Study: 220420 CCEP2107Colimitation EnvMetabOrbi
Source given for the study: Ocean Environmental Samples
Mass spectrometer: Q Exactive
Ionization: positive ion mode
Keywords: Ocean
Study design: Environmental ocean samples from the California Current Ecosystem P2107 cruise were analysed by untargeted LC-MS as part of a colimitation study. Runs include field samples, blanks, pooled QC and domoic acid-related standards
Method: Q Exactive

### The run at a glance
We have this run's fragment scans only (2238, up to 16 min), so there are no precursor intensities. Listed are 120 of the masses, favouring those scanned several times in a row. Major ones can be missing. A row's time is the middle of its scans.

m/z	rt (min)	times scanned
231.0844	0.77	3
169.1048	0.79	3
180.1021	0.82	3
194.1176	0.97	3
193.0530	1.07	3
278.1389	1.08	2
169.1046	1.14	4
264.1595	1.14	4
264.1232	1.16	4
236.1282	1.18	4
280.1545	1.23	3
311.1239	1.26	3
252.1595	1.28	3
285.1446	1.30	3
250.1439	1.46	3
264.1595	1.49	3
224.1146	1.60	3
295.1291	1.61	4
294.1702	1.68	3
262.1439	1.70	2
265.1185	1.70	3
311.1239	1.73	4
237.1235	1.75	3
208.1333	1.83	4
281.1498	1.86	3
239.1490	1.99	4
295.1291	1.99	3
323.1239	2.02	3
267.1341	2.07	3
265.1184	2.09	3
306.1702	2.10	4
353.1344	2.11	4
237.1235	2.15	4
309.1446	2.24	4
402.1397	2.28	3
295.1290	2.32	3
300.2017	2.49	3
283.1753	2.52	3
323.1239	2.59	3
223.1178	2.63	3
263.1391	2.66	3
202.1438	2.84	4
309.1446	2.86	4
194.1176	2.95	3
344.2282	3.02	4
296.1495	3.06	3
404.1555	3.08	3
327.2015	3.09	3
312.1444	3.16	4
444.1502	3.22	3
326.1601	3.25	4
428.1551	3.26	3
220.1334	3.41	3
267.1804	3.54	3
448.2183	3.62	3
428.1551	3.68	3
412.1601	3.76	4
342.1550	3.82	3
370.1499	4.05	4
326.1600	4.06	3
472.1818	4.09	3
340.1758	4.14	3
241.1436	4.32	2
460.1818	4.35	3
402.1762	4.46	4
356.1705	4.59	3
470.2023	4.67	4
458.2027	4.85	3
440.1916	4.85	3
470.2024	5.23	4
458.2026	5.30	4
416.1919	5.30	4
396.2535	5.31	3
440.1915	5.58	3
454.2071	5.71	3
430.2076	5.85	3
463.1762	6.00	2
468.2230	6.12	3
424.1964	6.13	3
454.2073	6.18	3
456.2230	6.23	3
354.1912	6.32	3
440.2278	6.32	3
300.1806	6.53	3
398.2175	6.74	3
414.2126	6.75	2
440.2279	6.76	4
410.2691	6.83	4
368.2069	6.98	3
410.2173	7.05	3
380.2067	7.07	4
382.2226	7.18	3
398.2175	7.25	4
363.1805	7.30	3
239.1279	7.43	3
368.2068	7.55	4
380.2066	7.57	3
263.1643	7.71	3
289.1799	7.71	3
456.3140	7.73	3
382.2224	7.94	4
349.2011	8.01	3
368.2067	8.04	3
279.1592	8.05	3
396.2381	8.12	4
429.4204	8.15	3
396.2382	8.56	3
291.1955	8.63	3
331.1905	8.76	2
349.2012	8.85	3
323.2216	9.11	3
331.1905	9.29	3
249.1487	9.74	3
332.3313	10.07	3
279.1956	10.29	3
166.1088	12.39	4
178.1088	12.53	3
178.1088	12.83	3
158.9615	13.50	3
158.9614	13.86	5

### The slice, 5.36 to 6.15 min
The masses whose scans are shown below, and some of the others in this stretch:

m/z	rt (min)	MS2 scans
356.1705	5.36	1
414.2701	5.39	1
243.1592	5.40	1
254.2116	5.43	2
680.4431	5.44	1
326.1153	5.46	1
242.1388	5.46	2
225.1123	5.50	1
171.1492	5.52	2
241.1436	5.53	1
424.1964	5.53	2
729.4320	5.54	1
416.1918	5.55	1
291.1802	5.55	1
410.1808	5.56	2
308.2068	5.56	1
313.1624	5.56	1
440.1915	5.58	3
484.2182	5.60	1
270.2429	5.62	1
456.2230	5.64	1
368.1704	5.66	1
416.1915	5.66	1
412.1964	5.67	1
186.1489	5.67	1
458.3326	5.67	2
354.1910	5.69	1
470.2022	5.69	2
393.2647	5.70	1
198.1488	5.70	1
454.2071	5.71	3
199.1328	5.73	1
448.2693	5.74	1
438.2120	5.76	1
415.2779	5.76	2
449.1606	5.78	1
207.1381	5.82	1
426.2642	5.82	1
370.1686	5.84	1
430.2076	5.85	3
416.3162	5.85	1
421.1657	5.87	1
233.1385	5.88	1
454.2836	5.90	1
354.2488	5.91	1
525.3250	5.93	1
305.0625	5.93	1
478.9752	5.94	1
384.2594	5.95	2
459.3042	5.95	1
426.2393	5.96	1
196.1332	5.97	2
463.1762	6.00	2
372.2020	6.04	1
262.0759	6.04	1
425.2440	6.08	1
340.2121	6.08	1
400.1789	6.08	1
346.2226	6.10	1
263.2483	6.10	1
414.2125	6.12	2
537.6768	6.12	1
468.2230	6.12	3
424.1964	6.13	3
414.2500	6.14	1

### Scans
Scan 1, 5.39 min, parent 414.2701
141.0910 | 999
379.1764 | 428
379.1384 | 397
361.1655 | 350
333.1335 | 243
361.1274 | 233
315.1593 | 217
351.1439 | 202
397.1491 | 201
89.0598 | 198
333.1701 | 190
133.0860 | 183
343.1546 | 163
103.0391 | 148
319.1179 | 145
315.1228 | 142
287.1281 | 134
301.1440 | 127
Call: Composition C18H40NO9+; not identified further. This scan alone may not settle the call. Some main peaks are unassigned, so the spectrum may be mixed.

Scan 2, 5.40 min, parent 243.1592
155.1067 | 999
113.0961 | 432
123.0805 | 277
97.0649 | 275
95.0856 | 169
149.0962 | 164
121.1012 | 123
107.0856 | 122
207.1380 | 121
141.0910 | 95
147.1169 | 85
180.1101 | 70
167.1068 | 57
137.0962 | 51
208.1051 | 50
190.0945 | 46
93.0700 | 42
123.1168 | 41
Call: Likely formula C13H22O4 ([M+H]+, ion C13H23O4+). Confidence 0.94.
Peaks:
- m/z 93.0700 C7H9+ (loss of C6H14O4)
- m/z 95.0856 C7H11+ (loss of C6H12O4)
- m/z 97.0649 C6H9O+ (loss of C7H14O3)
- m/z 107.0856 C8H11+ (loss of C5H12O4)
- m/z 113.0961 C7H13O+ (loss of C6H10O3)
- m/z 121.1012 C9H13+ (loss of C4H10O4)
- m/z 123.0805 C8H11O+ (loss of C5H12O3)
- m/z 123.1168 C9H15+ (loss of C4H8O4)
- m/z 137.0962 C9H13O+ (loss of C4H10O3)
- m/z 141.0910 C8H13O2+ (loss of C5H10O2)
- m/z 147.1169 C11H15+
- m/z 149.0962 C10H13O+
- m/z 155.1067 C9H15O2+ (loss of C4H8O2)
- m/z 167.1068 C10H15O2+ (loss of C3H8O2)
- m/z 207.1380 C13H19O2+ (loss of 2 H2O)

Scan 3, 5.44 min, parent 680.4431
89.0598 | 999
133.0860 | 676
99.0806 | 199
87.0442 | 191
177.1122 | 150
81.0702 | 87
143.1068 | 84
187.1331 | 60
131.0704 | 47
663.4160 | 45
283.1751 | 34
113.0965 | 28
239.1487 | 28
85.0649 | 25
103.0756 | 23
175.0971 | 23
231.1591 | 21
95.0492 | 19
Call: Tentatively OCCOCCOCCOCCOCCOCCOCCCCOCCOCCOCCOCCOCCOCCOCCO or a related isomer (C30H62O15, [M+NH4]+). Confidence 0.52. Class: Organooxygen compounds.
Peaks:
- m/z 81.0702 C6H9+
- m/z 87.0442 C4H7O2+
- m/z 89.0598 C4H9O2+
- m/z 99.0806 C6H11O+
- m/z 131.0704 C6H11O3+
- m/z 133.0860 C6H13O3+
- m/z 143.1068 C8H15O2+
- m/z 177.1122 C8H17O4+
- m/z 187.1331 C10H19O3+
- m/z 663.4160 C30H63O15+ (loss of NH3)

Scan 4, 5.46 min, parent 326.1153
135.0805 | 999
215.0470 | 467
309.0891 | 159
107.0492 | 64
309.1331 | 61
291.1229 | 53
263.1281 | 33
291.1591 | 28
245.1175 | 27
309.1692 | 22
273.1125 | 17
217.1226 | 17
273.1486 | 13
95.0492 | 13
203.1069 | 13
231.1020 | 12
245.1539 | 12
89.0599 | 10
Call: Tentatively CC(C)(c1ccc(O)cc1)c1ccc(OP(=O)(O)O)cc1 (C15H17O5P, [M+NH4]+). Confidence 0.53.
Peaks:
- m/z 107.0492 C7H7O+
- m/z 135.0805 C9H11O+ (loss of C6H10NO4P)
- m/z 215.0470 C9H12O4P+ (loss of C6H9NO)
- m/z 309.0891 C15H18O5P+ (loss of NH3)
Structure candidates for C15H17O5P [M+NH4]+, most likely first:
- CC(C)(c1ccc(O)cc1)c1ccc(OP(=O)(O)O)cc1 (53%)
- something else (47%)

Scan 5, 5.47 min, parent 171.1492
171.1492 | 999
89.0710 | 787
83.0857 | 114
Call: Likely formula C9H18N2O ([M+H]+, ion C9H19N2O+). Confidence 0.93.
Peaks:
- m/z 83.0857 C6H11+ (loss of C3H8N2O)
- m/z 89.0710 C3H9N2O+ (loss of C6H10)
- m/z 171.1492 C9H19N2O+ (precursor)
Structure candidates for C9H18N2O [M+H]+, most likely first:
- 2-amino-N-cyclohexylpropanamide, CC(N)C(=O)NC1CCCCC1 (8%)
- 2-(methylamino)-N-(1-methylcyclopentyl)acetamide, CNCC(=O)NC1(C)CCCC1 (4%)
- 1-Cyclohexyl-3-ethylurea, CCNC(=O)NC1CCCCC1 (4%)
- something else (84%)

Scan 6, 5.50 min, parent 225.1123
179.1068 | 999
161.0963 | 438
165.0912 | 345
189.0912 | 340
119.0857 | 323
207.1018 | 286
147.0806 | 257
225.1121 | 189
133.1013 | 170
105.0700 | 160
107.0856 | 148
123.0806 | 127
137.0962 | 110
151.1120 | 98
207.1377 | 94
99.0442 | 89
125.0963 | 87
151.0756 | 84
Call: Composition C12H17O4+; not identified further. Confidence 1.00.
Peaks:
- m/z 99.0442 C5H7O2+ (loss of C7H10O2)
- m/z 105.0700 C8H9+ (loss of C4H8O4)
- m/z 107.0856 C8H11+ (loss of C4H6O4)
- m/z 119.0857 C9H11+ (loss of C3H6O4)
- m/z 123.0806 C8H11O+ (loss of C4H6O3)
- m/z 125.0963 C8H13O+ (loss of C4H4O3)
- m/z 133.1013 C10H13+ (loss of C2H4O4)
- m/z 137.0962 C9H13O+ (loss of C3H4O3)
- m/z 147.0806 C10H11O+ (loss of C2H6O3)
- m/z 151.0756 C9H11O2+ (loss of C3H6O2)
- m/z 151.1120 C10H15O+ (loss of C2H2O3)
- m/z 161.0963 C11H13O+ (loss of CH2O2 + H2O)
- m/z 165.0912 C10H13O2+ (loss of C2H4O2)
- m/z 179.1068 C11H15O2+ (loss of CH2O2)
- m/z 189.0912 C12H13O2+ (loss of 2 H2O)
- m/z 207.1018 C12H15O3+ (loss of H2O)
- m/z 225.1121 C12H17O4+ (precursor)

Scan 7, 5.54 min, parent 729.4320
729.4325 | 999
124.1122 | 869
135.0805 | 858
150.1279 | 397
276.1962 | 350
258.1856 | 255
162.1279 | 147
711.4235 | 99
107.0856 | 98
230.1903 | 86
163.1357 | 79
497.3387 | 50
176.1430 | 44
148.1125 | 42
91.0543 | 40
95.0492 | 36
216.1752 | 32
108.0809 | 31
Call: Best ion formula, uncertain: C40H61N2O10+. Confidence 0.56.
Peaks:
- m/z 91.0543 C7H7+
- m/z 95.0492 C6H7O+
- m/z 107.0856 C8H11+
- m/z 124.1122 C8H14N+
- m/z 135.0805 C9H11O+
- m/z 148.1125 C10H14N+
- m/z 150.1279 C10H16N+
- m/z 162.1279 C11H16N+
- m/z 176.1430 C12H18N+
- m/z 230.1903 C16H24N+
- m/z 258.1856 C17H24NO+
- m/z 276.1962 C17H26NO2+
- m/z 497.3387 C30H45N2O4+
- m/z 711.4235 C40H59N2O9+ (loss of H2O)
- m/z 729.4325 C40H61N2O10+ (precursor)

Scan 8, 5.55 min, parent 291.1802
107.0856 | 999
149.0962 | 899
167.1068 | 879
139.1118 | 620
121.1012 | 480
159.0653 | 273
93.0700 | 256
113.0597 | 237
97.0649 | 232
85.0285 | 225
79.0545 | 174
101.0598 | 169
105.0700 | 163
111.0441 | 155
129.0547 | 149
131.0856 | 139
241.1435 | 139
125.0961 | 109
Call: Likely formula C14H26O6 ([M+H]+, ion C14H27O6+). Confidence 0.88.
Peaks:
- m/z 79.0545 C6H7+
- m/z 85.0285 C4H5O2+
- m/z 93.0700 C7H9+
- m/z 97.0649 C6H9O+ (loss of C8H18O5)
- m/z 101.0598 C5H9O2+ (loss of C9H18O4)
- m/z 105.0700 C8H9+
- m/z 107.0856 C8H11+
- m/z 111.0441 C6H7O2+
- m/z 113.0597 C6H9O2+ (loss of C8H18O4)
- m/z 121.1012 C9H13+
- m/z 125.0961 C8H13O+ (loss of C6H14O5)
- m/z 129.0547 C6H9O3+ (loss of C8H18O3)
- m/z 131.0856 C10H11+
- m/z 139.1118 C9H15O+ (loss of C5H12O5)
- m/z 149.0962 C10H13O+
- m/z 159.0653 C7H11O4+ (loss of C7H16O2)
- m/z 241.1435 C13H21O4+

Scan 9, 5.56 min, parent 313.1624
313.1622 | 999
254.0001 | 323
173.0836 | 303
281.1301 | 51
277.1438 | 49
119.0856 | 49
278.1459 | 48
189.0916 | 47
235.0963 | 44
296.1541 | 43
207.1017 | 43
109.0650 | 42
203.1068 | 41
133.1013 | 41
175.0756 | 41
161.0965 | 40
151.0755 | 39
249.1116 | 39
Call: Elutes with scan 8, and together they fit one molecule, C14H26O6, as [M+H]+ there and [M+Na]+ here. That would make the ion C14H26NaO6+.

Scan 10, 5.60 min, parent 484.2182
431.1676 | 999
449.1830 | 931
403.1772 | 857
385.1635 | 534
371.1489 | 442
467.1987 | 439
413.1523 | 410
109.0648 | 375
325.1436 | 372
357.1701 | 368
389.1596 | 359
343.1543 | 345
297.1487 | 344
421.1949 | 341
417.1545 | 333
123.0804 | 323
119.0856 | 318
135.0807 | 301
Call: Composition C23H34NO10+; not identified further. Confidence 0.95.
Peaks:
- m/z 109.0648 C7H9O+
- m/z 119.0856 C9H11+
- m/z 123.0804 C8H11O+
- m/z 135.0807 C9H11O+
- m/z 325.1436 C20H21O4+
- m/z 343.1543 C20H23O5+
- m/z 357.1701 C21H25O5+
- m/z 371.1489 C21H23O6+
- m/z 389.1596 C21H25O7+
- m/z 417.1545 C22H25O8+
- m/z 421.1949 C18H31NO10+•

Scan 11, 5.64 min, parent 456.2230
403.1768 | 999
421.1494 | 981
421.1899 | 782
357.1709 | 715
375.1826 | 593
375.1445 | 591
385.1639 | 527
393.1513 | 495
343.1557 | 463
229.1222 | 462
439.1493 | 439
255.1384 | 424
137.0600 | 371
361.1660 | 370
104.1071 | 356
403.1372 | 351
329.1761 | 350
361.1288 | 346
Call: Composition C22H34NO9+; not identified further. Confidence 0.98.
Peaks:
- m/z 137.0600 C8H9O2+
- m/z 229.1222 C15H17O2+
- m/z 357.1709 C21H25O5+
- m/z 361.1288 C19H21O7+
- m/z 375.1445 C20H23O7+
- m/z 385.1639 C22H25O6+

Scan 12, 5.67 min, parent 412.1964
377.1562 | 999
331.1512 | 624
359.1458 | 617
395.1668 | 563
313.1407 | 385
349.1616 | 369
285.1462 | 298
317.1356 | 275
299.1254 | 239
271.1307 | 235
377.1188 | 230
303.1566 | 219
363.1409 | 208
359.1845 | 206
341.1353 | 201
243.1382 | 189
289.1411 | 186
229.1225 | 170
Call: Composition C20H30NO8+; not identified further. This scan alone may not settle the call.

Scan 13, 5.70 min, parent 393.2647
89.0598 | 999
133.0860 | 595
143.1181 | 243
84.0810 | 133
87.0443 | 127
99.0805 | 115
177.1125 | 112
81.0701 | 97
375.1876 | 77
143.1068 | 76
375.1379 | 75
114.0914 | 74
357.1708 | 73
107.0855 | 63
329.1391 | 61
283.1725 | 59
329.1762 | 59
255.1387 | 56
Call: Small ions: 143.1181 C7H15N2O+, 143.1068 C8H15O2+, 133.0860 C6H13O3+, 114.0914 C6H12NO+, 107.0855 C8H11+, 99.0805 C6H11O+, 89.0598 C4H9O2+, 87.0443 C4H7O2+, 84.0810 C5H10N+, 81.0701 C6H9+. Possible markers: 133.0860 (polyethylene glycol unit), 89.0598 (polyethylene glycol unit). No formula scored well. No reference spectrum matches.

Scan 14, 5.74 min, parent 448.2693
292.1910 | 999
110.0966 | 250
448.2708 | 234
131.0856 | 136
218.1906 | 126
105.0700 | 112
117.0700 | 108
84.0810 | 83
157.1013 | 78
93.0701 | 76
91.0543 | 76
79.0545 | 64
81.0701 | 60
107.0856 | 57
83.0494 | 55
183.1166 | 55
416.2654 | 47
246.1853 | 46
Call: Best ion formula, uncertain: C25H38NO6+. Confidence 0.82.
Peaks:
- m/z 79.0545 C6H7+
- m/z 81.0701 C6H9+
- m/z 83.0494 C5H7O+
- m/z 84.0810 C5H10N+
- m/z 91.0543 C7H7+
- m/z 93.0701 C7H9+
- m/z 105.0700 C8H9+
- m/z 107.0856 C8H11+
- m/z 110.0966 C7H12N+
- m/z 117.0700 C9H9+
- m/z 131.0856 C10H11+
- m/z 157.1013 C12H13+
- m/z 183.1166 C14H15+
- m/z 218.1906 C15H24N+
- m/z 246.1853 C16H24NO+
- m/z 292.1910 C17H26NO3+ (loss of C8H12O3)
- m/z 448.2708 C25H38NO6+ (precursor)

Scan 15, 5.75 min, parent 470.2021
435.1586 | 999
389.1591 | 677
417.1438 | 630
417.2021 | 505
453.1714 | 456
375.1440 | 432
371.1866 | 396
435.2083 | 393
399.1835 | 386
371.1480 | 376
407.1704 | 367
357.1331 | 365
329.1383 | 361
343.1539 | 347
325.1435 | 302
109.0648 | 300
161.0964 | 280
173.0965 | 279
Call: Composition C22H32NO10+; not identified further. Confidence 1.00.
Peaks:
- m/z 109.0648 C7H9O+
- m/z 161.0964 C11H13O+
- m/z 173.0965 C12H13O+
- m/z 325.1435 C20H21O4+
- m/z 329.1383 C19H21O5+
- m/z 343.1539 C20H23O5+
- m/z 357.1331 C20H21O6+
- m/z 375.1440 C20H23O7+
- m/z 389.1591 C21H25O7+
- m/z 407.1704 C21H27O8+ (loss of CH5NO2)

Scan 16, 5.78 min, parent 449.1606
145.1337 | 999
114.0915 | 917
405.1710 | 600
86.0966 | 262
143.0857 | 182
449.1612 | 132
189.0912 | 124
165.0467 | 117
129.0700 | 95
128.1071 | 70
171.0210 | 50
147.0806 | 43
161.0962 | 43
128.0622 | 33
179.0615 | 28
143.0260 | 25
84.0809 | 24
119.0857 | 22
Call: Best ion formula, uncertain: C20H31Cl2N2O5+. Confidence 0.64.
Peaks:
- m/z 86.0966 C5H12N+
- m/z 114.0915 C6H12NO+
- m/z 128.1071 C7H14NO+
- m/z 129.0700 C10H9+
- m/z 143.0857 C11H11+
- m/z 145.1337 C7H17N2O+
- m/z 147.0806 C10H11O+
- m/z 161.0962 C11H13O+
- m/z 165.0467 C10H10Cl+
- m/z 171.0210 C8H8ClO2+
- m/z 189.0912 C12H13O2+
- m/z 405.1710 C19H31Cl2N2O3+ (loss of CO2)
- m/z 449.1612 C20H31Cl2N2O5+ (precursor)

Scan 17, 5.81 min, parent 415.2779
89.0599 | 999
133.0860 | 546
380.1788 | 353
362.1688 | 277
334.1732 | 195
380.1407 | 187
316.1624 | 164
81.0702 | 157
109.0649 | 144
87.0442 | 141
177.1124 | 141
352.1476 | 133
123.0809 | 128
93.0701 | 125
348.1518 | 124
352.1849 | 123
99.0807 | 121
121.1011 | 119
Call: Small ions: 133.0860 C6H13O3+, 123.0809 C8H11O+, 121.1011 C9H13+, 109.0649 C7H9O+, 99.0807 C6H11O+, 93.0701 C7H9+, 89.0599 C4H9O2+, 87.0442 C4H7O2+, 81.0702 C6H9+. Possible markers: 133.0860 (polyethylene glycol unit), 89.0599 (polyethylene glycol unit). No formula scored well. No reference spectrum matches.

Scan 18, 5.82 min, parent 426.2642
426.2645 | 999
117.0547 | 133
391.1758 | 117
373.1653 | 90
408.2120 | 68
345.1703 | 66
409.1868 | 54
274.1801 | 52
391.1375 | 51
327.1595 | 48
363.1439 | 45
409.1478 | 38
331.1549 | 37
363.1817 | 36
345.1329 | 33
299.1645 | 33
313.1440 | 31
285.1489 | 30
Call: Small ions: 117.0547 C5H9O3+. No formula scored well. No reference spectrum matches.

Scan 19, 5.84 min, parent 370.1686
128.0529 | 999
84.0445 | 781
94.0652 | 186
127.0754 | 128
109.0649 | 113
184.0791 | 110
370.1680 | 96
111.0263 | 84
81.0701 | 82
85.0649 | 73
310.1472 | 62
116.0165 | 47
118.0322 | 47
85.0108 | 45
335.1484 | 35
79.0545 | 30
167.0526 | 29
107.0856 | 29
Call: Likely formula C18H27NO5S ([M+H]+, ion C18H28NO5S+). Confidence 0.83.
Peaks:
- m/z 81.0701 C6H9+
- m/z 84.0445 C4H6NO+
- m/z 85.0108 C4H5S+
- m/z 85.0649 C5H9O+
- m/z 94.0652 C6H8N+
- m/z 109.0649 C7H9O+
- m/z 111.0263 C6H7S+
- m/z 116.0165 C4H6NOS+
- m/z 118.0322 C4H8NOS+
- m/z 127.0754 C7H11O2+
- m/z 128.0529 C6H10NS+
- m/z 184.0791 C9H14NOS+ (loss of C9H14O4)
- m/z 310.1472 C16H24NO3S+ (loss of C2H4O2)
- m/z 370.1680 C18H28NO5S+ (precursor)

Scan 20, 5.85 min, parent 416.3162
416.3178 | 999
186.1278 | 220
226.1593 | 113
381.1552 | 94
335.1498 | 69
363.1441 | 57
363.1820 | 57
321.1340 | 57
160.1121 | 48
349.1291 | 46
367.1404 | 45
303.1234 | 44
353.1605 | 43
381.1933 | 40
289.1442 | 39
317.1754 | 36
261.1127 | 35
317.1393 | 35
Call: Best ion formula, uncertain: C26H42NO3+. This scan alone may not settle the call.

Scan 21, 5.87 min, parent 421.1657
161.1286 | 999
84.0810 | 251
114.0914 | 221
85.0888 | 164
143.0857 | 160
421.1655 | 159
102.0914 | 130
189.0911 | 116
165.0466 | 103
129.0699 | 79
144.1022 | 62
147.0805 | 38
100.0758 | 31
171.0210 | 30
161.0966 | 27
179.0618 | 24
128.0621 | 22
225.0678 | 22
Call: Small ions: 161.1286 C7H17N2O2+, 144.1022 C7H14NO2+, 143.0857 C11H11+, 129.0699 C10H9+, 114.0914 C6H12NO+, 102.0914 C5H12NO+, 84.0810 C5H10N+. Possible markers: 84.0810 (lysine or pipecolate immonium). Tentative formulas, best first: C23H27ClN2NaO2+, score 0.13. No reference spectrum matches.

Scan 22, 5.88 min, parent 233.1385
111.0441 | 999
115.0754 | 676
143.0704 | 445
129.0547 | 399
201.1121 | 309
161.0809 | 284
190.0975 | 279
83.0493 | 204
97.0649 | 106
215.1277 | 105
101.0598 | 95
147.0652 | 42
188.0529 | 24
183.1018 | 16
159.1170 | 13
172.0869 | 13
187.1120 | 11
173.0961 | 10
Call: Likely formula C11H20O5 ([M+H]+, ion C11H21O5+). Confidence 0.99.
Peaks:
- m/z 83.0493 C5H7O+ (loss of C6H14O4)
- m/z 97.0649 C6H9O+ (loss of C5H12O4)
- m/z 101.0598 C5H9O2+ (loss of C6H12O3)
- m/z 111.0441 C6H7O2+
- m/z 115.0754 C6H11O2+ (loss of C5H10O3)
- m/z 129.0547 C6H9O3+ (loss of C5H12O2)
- m/z 143.0704 C7H11O3+ (loss of C4H10O2)
- m/z 147.0652 C6H11O4+ (loss of C5H10O)
- m/z 161.0809 C7H13O4+ (loss of C4H8O)
- m/z 201.1121 C10H17O4+ (loss of CH4O)
- m/z 215.1277 C11H19O4+ (loss of H2O)
Structure candidates for C11H20O5 [M+H]+, most likely first:
- 6-O-(4-hydroxybutyl) 1-O-methyl hexanedioate, COC(=O)CCCCC(=O)OCCCCO (26%)
- 7-(4-hydroxybutoxy)-7-oxoheptanoic acid, O=C(O)CCCCCC(=O)OCCCCO (16%)
- neopentyl glycol adipate, CC(C)(CO)COC(=O)CCCCC(=O)O (3%)
- something else (55%)

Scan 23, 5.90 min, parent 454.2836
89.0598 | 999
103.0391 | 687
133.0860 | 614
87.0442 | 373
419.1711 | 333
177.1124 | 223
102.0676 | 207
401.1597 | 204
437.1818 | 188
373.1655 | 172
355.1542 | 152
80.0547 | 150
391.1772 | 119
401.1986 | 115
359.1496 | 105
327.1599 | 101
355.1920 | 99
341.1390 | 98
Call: Small ions: 133.0860 C6H13O3+, 103.0391 C4H7O3+, 89.0598 C4H9O2+, 87.0442 C4H7O2+. Possible markers: 133.0860 (polyethylene glycol unit), 89.0598 (polyethylene glycol unit). No formula scored well. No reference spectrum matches.

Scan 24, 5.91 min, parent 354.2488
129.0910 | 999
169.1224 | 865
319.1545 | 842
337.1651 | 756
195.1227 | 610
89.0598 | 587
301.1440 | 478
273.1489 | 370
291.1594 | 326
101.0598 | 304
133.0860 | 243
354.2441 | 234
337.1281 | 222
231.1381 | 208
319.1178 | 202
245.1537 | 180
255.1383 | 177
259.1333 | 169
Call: Likely formula C16H32O7 ([M+NH4]+, ion C16H36NO7+). Some main peaks are unassigned, so the spectrum may be mixed.

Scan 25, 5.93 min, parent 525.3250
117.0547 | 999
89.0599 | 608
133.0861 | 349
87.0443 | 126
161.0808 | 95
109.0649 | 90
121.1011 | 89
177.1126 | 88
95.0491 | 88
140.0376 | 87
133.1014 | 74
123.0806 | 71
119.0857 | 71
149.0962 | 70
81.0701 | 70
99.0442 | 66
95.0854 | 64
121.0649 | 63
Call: Tentative formulas, best first: C29H49O6S+, score 0.77. Assuming C29H49O6S+: peaks explained: 161.0808 C7H13O4+, 149.0962 C10H13O+, 133.1014 C10H13+, 123.0806 C8H11O+, 121.1011 C9H13+, 121.0649 C8H9O+, 119.0857 C9H11+, 117.0547 C5H9O3+, 109.0649 C7H9O+, 99.0442 C5H7O2+, 95.0854 C7H11+, 95.0491 C6H7O+, 87.0443 C4H7O2+, 81.0701 C6H9+. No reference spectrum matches.

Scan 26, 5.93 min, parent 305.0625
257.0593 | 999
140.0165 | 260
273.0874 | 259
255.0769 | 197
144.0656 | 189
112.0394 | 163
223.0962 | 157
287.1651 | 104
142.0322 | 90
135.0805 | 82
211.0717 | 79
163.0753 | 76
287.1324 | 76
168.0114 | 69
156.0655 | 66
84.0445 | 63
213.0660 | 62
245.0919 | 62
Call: Mass differences fit CH4S to 257.0593. Small ions: 144.0656 C6H10NO3+, 135.0805 C9H11O+, 112.0394 C5H6NO2+, 84.0445 C4H6NO+. Tentative formulas, best first: C11H17N2O4S2+, score 0.17. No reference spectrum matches.

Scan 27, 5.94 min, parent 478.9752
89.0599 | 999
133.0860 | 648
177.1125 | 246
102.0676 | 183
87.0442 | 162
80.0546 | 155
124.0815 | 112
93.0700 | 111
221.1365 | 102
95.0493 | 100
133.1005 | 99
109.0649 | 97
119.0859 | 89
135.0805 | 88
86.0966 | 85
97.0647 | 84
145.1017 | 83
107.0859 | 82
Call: Small ions: 135.0805 C9H11O+, 133.0860 C6H13O3+, 119.0859 C9H11+, 109.0649 C7H9O+, 107.0859 C8H11+, 97.0647 C6H9O+, 95.0493 C6H7O+, 93.0700 C7H9+, 89.0599 C4H9O2+, 87.0442 C4H7O2+, 86.0966 C5H12N+. Possible markers: 133.0860 (polyethylene glycol unit), 89.0599 (polyethylene glycol unit). No formula scored well. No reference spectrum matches.

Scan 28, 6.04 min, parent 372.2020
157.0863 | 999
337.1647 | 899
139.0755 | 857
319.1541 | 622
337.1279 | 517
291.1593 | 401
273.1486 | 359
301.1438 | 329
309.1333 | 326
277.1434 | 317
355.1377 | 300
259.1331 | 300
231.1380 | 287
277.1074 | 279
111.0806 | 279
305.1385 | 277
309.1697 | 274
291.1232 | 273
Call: Likely formula C18H26O7 ([M+NH4]+, ion C18H30NO7+). Confidence 0.99.
Peaks:
- m/z 111.0806 C7H11O+
- m/z 139.0755 C8H11O2+
- m/z 157.0863 C8H13O3+
- m/z 231.1380 C15H19O2+
- m/z 259.1331 C16H19O3+
- m/z 273.1486 C17H21O3+
- m/z 277.1074 C15H17O5+
- m/z 277.1434 C16H21O4+
- m/z 291.1232 C16H19O5+
- m/z 291.1593 C17H23O4+
- m/z 301.1438 C18H21O4+
- m/z 305.1385 C17H21O5+
- m/z 309.1333 C16H21O6+
- m/z 309.1697 C17H25O5+ (loss of CH5NO2)
- m/z 319.1541 C18H23O5+ (loss of 2 H2O + NH3)
- m/z 337.1647 C18H25O6+ (loss of H2O + NH3)

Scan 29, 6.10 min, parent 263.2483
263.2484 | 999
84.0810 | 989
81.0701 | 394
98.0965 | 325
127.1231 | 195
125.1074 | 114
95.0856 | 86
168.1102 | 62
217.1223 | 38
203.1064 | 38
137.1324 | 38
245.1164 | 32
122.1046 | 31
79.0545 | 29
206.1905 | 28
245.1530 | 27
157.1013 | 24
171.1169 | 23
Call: Composition C17H31N2+; not identified further. Confidence 0.99.
Peaks:
- m/z 81.0701 C6H9+ (loss of C11H22N2)
- m/z 84.0810 C5H10N+ (loss of C12H21N)
- m/z 95.0856 C7H11+ (loss of C10H20N2)
- m/z 98.0965 C6H12N+ (loss of C11H19N)
- m/z 125.1074 C7H13N2+ (loss of C10H18)
- m/z 127.1231 C7H15N2+ (loss of C10H16)
- m/z 263.2484 C17H31N2+ (precursor)

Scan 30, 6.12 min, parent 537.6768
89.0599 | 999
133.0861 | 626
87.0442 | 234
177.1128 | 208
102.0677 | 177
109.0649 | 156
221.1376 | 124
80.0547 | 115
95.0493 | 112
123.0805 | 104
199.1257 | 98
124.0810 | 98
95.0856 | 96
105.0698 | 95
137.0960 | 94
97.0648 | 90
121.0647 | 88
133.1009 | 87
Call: Small ions: 137.0960 C9H13O+, 133.1009 C10H13+, 133.0861 C6H13O3+, 123.0805 C8H11O+, 121.0647 C8H9O+, 109.0649 C7H9O+, 105.0698 C8H9+, 97.0648 C6H9O+, 95.0856 C7H11+, 95.0493 C6H7O+, 89.0599 C4H9O2+, 87.0442 C4H7O2+. Possible markers: 133.0861 (polyethylene glycol unit), 89.0599 (polyethylene glycol unit). No formula scored well. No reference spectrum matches.

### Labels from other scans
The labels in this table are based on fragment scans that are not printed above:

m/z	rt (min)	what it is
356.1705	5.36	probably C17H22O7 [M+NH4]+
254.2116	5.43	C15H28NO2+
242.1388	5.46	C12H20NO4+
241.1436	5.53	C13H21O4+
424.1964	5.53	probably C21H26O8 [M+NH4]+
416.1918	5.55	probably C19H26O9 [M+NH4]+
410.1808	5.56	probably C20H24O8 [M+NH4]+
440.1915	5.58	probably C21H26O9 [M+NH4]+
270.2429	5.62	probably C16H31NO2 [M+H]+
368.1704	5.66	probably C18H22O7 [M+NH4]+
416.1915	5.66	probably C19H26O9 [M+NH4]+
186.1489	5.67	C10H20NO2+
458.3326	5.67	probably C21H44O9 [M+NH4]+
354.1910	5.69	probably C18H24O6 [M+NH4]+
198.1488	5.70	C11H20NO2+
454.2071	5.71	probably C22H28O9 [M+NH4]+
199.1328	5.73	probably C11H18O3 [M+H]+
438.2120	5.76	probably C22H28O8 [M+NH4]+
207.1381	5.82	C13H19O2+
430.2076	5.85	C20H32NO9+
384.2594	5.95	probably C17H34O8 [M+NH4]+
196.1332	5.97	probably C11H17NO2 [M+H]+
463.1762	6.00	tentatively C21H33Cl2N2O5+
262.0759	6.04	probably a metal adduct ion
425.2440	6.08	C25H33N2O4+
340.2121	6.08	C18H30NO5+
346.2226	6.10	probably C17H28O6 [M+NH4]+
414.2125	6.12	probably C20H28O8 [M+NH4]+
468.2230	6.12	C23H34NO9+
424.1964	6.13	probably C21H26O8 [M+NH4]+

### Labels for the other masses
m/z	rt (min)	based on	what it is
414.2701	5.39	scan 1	probably C18H40NO9+ (the spectrum may be mixed)
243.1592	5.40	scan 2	probably C13H22O4 [M+H]+
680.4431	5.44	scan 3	tentatively OCCOCCOCCOCCOCCOCCOCCCCOCCOCCOCCOCCOCCOCCOCCO or an isomer, C30H62O15 [M+NH4]+, usually a lab contaminant
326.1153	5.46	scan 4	tentatively CC(C)(c1ccc(O)cc1)c1ccc(OP(=O)(O)O)cc1, C15H17O5P [M+NH4]+
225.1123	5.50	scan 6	C12H17O4+
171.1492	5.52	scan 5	probably C9H18N2O [M+H]+
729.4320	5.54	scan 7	tentatively C40H61N2O10+
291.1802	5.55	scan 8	probably C14H26O6 [M+H]+
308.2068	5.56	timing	probably [M+NH4]+ of the molecule that gives 291.1802 (C14H26O6)
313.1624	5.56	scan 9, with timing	probably [M+Na]+ of the molecule that gives 291.1802 (C14H26O6)
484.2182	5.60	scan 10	C23H34NO10+
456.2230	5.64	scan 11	C22H34NO9+
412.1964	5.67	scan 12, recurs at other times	probably C20H30NO8+ (perhaps background, or a peak's tail)
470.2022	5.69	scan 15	C22H32NO10+
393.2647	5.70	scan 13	unassigned
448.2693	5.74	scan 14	tentatively C25H38NO6+
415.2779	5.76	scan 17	unassigned
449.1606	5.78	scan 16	tentatively C20H31Cl2N2O5+
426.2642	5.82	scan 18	unassigned
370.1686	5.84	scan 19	probably C18H27NO5S [M+H]+
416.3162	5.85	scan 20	tentatively C26H42NO3+
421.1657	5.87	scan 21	unassigned
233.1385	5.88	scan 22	probably C11H20O5 [M+H]+
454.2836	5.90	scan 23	unassigned
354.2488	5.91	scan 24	probably C16H32O7 [M+NH4]+ (the spectrum may be mixed)
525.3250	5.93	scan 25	unassigned
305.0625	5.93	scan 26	unassigned
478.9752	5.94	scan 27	unassigned
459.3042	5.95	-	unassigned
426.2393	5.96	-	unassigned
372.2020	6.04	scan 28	probably C18H26O7 [M+NH4]+
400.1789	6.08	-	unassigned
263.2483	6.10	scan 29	C17H31N2+
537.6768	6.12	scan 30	unassigned
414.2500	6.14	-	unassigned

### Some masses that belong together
- At 5.55 min, 3 masses probably come from one molecule, C14H26O6: 291.1802 [M+H]+, 313.1624 [M+Na]+ and 308.2068 [M+NH4]+.